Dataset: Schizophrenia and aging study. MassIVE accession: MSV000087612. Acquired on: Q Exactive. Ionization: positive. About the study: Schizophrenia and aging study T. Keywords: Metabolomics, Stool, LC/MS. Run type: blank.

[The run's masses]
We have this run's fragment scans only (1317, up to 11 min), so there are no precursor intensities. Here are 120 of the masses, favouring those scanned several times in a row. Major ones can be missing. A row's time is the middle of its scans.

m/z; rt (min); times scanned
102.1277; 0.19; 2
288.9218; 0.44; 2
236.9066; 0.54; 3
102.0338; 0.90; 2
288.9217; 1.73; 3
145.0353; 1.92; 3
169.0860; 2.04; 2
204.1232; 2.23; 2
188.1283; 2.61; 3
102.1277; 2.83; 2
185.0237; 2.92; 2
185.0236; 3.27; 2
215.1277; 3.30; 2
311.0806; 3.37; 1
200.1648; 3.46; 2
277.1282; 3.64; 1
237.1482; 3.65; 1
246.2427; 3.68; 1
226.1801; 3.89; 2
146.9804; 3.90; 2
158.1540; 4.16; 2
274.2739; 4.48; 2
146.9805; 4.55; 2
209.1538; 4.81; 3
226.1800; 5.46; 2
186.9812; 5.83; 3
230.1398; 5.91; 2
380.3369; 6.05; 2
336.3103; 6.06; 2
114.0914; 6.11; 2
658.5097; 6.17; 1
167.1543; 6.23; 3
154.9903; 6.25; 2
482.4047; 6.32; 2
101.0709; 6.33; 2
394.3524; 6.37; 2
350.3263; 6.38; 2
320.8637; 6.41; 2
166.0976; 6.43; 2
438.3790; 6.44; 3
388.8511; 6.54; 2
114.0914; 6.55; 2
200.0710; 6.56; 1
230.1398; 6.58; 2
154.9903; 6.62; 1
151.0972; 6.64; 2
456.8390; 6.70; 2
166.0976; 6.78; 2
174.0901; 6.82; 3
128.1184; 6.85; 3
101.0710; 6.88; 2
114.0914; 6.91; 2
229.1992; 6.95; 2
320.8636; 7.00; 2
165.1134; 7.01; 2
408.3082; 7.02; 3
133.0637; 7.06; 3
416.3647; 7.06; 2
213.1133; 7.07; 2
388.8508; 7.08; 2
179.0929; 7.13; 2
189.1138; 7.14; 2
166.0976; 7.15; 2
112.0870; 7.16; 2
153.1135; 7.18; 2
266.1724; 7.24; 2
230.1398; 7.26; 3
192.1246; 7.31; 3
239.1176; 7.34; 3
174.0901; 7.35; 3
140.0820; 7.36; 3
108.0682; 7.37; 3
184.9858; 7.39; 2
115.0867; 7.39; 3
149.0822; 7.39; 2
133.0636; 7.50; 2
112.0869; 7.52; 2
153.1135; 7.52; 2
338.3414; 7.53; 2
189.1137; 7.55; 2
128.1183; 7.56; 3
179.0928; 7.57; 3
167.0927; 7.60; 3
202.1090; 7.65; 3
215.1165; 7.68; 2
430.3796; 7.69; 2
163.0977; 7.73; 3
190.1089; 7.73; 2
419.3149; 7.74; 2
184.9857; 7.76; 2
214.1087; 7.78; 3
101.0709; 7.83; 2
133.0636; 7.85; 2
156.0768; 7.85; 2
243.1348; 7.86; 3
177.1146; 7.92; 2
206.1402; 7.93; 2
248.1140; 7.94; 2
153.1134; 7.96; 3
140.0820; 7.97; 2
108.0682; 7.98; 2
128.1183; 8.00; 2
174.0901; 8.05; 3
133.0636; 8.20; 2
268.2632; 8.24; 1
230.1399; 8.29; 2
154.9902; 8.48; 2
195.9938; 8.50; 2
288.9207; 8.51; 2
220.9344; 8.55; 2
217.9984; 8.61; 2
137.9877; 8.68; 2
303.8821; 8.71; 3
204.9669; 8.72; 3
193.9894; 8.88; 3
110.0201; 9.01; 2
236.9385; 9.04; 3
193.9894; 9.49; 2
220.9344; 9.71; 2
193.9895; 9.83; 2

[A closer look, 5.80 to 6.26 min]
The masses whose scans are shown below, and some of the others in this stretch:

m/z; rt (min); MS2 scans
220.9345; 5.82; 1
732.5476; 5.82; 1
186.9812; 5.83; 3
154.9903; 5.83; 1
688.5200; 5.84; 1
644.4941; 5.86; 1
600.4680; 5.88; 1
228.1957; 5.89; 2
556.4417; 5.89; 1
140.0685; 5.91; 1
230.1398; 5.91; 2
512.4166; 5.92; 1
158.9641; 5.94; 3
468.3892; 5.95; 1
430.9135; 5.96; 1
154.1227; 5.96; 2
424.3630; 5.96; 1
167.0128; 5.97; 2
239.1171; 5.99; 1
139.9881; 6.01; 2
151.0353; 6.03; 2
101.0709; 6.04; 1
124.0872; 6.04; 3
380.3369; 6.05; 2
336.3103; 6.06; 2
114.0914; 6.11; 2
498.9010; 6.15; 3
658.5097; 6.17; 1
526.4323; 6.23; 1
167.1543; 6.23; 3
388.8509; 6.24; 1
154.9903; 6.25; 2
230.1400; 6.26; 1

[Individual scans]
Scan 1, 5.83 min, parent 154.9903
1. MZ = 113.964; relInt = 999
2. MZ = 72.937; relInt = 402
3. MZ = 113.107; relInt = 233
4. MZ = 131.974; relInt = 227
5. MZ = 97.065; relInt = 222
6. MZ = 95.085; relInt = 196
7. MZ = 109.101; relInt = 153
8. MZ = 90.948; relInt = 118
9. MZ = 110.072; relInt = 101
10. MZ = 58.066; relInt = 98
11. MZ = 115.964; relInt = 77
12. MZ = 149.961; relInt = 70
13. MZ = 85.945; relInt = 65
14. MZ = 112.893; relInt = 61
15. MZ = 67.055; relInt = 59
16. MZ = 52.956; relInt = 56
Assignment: Reads as iron adduct ion (FeC4H7N2O+).

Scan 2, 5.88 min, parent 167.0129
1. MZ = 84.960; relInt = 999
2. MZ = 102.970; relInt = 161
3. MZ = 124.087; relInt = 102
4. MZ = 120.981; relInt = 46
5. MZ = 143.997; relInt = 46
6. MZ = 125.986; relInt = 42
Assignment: Reads as calcium adduct ion (CaC5H7N2O2+).

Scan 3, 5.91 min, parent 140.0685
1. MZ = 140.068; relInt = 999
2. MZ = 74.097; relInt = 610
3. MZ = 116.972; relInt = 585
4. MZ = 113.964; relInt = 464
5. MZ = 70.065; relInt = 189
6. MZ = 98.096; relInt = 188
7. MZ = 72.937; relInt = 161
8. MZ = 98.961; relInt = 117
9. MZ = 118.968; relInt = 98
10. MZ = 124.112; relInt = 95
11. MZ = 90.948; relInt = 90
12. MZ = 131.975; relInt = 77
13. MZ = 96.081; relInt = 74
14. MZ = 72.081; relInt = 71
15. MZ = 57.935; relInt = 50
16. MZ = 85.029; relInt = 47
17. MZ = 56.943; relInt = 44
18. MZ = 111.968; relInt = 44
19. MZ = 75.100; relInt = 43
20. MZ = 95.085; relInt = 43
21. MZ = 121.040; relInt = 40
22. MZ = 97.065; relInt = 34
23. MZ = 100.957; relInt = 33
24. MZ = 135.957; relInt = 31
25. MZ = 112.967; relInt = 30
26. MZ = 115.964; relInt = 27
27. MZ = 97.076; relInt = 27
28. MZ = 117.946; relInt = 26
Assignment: Fragments with one fitting formula: 72.081 C4H10N+, 70.065 C4H8N+. Commonly read as 70.065 (proline immonium), though other structures fit.

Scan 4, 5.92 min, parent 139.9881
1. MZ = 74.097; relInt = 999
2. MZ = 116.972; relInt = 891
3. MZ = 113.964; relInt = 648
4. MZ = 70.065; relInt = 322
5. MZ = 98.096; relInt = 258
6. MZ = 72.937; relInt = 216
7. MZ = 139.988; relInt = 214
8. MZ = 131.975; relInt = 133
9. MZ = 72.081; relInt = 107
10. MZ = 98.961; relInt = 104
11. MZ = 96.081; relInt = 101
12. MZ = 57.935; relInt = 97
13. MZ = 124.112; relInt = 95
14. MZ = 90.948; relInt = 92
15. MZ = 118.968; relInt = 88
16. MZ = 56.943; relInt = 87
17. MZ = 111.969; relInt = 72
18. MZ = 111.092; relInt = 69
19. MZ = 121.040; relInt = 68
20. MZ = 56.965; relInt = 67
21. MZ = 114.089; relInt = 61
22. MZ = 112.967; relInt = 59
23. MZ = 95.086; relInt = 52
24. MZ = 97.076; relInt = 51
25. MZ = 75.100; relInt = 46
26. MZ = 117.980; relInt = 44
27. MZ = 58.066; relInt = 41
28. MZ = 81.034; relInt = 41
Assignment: Likely inorganic or metal-containing ion. This scan alone may not settle the call.

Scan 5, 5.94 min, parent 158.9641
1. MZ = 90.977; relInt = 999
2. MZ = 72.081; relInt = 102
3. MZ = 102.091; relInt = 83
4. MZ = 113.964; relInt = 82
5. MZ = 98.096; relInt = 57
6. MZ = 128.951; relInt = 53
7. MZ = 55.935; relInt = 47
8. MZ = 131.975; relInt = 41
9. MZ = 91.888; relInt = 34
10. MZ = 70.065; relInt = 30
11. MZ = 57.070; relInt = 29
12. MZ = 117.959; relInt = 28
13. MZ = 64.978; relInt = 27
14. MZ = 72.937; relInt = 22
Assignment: Likely salt cluster ion. This scan alone may not settle the call.

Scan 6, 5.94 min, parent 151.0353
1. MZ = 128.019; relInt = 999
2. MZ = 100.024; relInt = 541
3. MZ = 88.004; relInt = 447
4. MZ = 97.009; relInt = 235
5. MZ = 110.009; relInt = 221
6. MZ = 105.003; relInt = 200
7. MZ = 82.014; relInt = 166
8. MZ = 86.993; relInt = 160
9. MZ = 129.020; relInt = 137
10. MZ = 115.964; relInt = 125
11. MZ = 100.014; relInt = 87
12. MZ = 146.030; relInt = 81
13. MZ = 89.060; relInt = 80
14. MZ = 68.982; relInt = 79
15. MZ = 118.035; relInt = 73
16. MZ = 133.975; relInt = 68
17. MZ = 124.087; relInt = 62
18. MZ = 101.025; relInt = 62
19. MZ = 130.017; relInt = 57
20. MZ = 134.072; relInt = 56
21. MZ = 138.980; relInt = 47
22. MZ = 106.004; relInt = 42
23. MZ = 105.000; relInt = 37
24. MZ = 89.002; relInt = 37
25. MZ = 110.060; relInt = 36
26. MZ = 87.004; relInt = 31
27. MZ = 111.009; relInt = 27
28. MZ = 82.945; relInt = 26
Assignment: Reads as magnesium adduct ion (MgC5H7N2O2+). This scan alone may not settle the call.

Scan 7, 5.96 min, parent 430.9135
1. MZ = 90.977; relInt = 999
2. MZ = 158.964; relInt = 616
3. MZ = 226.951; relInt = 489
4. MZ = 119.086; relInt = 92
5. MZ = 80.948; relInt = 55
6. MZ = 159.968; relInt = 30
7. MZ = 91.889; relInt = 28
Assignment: Likely salt cluster ion.

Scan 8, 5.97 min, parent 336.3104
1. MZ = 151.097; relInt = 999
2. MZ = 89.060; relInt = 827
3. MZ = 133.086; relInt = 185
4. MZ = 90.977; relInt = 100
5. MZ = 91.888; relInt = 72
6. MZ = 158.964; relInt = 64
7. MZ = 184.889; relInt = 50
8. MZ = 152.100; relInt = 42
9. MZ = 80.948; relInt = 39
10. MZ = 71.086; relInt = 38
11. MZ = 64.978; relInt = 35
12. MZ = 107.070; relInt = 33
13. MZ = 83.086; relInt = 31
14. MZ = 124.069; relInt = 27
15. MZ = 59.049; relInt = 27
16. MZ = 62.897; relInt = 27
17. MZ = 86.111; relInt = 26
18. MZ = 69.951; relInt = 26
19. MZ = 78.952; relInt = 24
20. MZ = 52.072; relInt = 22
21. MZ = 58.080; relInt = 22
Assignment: [M+NH4]+ of C18H38O4; probably Triethylene Glycol Monododecyl Ether, CCCCCCCCCCCCOCCOCCOCCO or a near isomer.
Annotated peaks:
151.097 = C6H15O4+

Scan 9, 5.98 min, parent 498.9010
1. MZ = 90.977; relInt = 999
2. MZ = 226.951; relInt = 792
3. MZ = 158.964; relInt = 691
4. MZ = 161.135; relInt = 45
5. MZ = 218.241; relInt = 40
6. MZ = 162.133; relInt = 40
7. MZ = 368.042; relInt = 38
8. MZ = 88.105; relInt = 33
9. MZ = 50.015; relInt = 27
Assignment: Likely salt cluster ion.

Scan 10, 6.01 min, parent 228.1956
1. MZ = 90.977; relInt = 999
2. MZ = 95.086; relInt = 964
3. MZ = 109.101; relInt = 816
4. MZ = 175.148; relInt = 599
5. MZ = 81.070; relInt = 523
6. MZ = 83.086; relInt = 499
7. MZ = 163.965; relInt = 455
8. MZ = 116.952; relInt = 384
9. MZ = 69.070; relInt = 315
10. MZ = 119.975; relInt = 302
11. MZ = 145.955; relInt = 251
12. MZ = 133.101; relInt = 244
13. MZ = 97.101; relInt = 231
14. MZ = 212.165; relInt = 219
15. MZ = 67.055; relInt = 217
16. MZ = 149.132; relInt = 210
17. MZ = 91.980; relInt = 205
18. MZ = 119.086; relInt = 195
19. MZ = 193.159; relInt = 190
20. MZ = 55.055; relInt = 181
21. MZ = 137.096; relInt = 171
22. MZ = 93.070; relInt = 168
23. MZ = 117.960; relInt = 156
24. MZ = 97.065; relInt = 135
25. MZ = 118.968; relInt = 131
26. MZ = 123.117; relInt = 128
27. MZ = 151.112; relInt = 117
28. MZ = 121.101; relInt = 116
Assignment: The ion is C13H26NO2+.
Annotated peaks:
55.055 = C4H7+
67.055 = C5H7+
69.070 = C5H9+
81.070 = C6H9+
83.086 = C6H11+
93.070 = C7H9+
95.086 = C7H11+
97.065 = C6H9O+
97.101 = C7H13+
109.101 = C8H13+
119.086 = C9H11+
121.101 = C9H13+
123.117 = C9H15+
133.101 = C10H13+
149.132 = C11H17+
151.112 = C10H15O+
175.148 = C13H19+ (2 H2O + NH3 lost)
193.159 = C13H21O+ (H2O + NH3 lost)
212.165 = C12H22NO2+ (CH4 lost)

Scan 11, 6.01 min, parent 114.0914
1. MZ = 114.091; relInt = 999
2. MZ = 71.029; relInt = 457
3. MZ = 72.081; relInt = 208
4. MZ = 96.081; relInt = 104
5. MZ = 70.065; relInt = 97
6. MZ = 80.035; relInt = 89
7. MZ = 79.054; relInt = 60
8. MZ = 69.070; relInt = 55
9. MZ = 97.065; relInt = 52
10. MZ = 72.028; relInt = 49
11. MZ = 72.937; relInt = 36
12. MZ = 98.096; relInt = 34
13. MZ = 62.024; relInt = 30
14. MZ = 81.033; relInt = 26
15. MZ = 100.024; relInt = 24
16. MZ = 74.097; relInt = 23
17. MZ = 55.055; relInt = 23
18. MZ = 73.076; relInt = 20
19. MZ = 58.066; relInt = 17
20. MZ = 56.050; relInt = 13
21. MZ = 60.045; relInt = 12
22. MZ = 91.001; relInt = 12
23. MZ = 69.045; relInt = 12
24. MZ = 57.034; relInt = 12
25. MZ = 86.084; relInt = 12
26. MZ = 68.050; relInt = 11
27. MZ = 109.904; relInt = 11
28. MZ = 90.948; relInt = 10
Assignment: Likely formula C6H11NO ([M+H]+, ion C6H12NO+).

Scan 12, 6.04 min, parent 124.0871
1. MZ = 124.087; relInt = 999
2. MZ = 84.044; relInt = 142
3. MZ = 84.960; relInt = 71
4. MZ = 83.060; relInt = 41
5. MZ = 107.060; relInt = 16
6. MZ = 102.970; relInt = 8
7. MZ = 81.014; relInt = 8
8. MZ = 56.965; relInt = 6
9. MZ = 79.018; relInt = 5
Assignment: Tentative composition C6H10N3+.

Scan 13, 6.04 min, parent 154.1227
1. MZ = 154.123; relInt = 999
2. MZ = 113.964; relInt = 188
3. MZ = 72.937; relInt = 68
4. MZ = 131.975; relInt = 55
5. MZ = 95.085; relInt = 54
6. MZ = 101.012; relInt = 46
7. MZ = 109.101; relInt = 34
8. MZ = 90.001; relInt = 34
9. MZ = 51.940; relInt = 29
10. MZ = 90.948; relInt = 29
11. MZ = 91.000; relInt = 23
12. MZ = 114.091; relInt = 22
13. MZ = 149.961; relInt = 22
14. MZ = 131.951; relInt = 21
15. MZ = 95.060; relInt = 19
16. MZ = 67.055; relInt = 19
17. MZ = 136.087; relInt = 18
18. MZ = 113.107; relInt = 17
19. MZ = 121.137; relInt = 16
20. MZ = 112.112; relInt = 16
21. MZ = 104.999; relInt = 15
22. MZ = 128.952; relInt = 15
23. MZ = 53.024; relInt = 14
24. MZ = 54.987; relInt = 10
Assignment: Likely inorganic or metal-containing ion. This scan alone may not settle the call.

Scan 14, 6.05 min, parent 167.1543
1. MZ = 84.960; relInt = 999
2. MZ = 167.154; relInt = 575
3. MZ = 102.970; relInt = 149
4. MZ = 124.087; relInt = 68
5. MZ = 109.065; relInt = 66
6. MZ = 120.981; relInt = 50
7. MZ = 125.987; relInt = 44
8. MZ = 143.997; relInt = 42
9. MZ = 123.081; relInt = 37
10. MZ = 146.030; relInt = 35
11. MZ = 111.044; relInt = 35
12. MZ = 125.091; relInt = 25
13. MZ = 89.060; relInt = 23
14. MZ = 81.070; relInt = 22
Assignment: Tentative composition C10H19N2+. This spectrum alone may not be enough to confirm it. Some main peaks are unassigned, so the spectrum may be mixed.

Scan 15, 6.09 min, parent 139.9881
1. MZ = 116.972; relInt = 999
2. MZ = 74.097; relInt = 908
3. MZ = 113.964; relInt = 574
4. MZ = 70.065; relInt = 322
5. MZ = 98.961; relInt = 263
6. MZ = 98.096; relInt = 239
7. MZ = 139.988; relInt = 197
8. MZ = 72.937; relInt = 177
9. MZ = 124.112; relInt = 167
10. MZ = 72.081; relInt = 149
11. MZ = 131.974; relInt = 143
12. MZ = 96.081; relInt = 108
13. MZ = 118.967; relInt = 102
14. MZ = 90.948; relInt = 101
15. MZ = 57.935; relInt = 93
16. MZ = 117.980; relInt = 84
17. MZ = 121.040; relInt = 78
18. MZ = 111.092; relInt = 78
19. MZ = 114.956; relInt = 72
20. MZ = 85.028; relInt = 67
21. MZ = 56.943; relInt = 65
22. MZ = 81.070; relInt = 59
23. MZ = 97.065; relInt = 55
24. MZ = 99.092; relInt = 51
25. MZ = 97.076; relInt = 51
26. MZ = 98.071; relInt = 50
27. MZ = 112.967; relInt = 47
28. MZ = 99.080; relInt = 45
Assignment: Likely inorganic or metal-containing ion. This scan alone may not settle the call.

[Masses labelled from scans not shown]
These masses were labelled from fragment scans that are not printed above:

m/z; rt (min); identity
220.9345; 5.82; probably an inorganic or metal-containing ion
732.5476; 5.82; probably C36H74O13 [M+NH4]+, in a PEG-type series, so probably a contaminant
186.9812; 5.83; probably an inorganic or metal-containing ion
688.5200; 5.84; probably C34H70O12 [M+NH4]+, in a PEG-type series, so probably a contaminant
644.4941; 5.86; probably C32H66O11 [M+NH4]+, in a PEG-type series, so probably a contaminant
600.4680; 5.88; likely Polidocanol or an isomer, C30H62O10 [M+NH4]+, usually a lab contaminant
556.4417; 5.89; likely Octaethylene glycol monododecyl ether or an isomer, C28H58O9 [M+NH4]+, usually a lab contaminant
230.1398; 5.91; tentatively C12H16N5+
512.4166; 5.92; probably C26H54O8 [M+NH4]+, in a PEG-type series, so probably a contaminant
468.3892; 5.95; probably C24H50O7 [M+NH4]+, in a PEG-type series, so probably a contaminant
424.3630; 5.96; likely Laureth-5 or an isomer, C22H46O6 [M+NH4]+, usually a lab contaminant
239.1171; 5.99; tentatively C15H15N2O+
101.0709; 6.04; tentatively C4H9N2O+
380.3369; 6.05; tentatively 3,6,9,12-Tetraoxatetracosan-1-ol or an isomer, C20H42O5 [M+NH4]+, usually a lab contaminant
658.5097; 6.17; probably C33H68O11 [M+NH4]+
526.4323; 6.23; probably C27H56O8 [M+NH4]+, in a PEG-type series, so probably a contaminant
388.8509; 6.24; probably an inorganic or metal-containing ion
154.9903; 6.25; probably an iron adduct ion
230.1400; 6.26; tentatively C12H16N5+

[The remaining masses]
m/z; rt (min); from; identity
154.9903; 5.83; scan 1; probably an iron adduct ion
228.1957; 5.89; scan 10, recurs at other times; C13H26NO2+ (perhaps background, or a peak's tail)
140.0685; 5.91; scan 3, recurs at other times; unknown (perhaps background, or a peak's tail)
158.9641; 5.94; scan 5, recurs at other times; probably a salt cluster ion (perhaps background, or a peak's tail)
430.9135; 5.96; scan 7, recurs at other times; probably a salt cluster ion (perhaps background, or a peak's tail)
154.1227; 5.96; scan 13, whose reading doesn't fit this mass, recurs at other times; unknown (perhaps background, or a peak's tail)
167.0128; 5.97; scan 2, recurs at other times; probably a calcium adduct ion (perhaps background, or a peak's tail)
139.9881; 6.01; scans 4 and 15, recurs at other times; probably an inorganic or metal-containing ion (perhaps background, or a peak's tail)
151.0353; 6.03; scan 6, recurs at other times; probably a magnesium adduct ion (perhaps background, or a peak's tail)
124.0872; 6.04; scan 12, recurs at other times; tentatively C6H10N3+ (perhaps background, or a peak's tail)
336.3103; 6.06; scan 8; likely Triethylene Glycol Monododecyl Ether or an isomer, C18H38O4 [M+NH4]+, usually a lab contaminant
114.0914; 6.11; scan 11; probably C6H11NO [M+H]+
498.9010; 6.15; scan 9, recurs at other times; probably a salt cluster ion (perhaps background, or a peak's tail)
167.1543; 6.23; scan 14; tentatively C10H19N2+ (the spectrum may be mixed)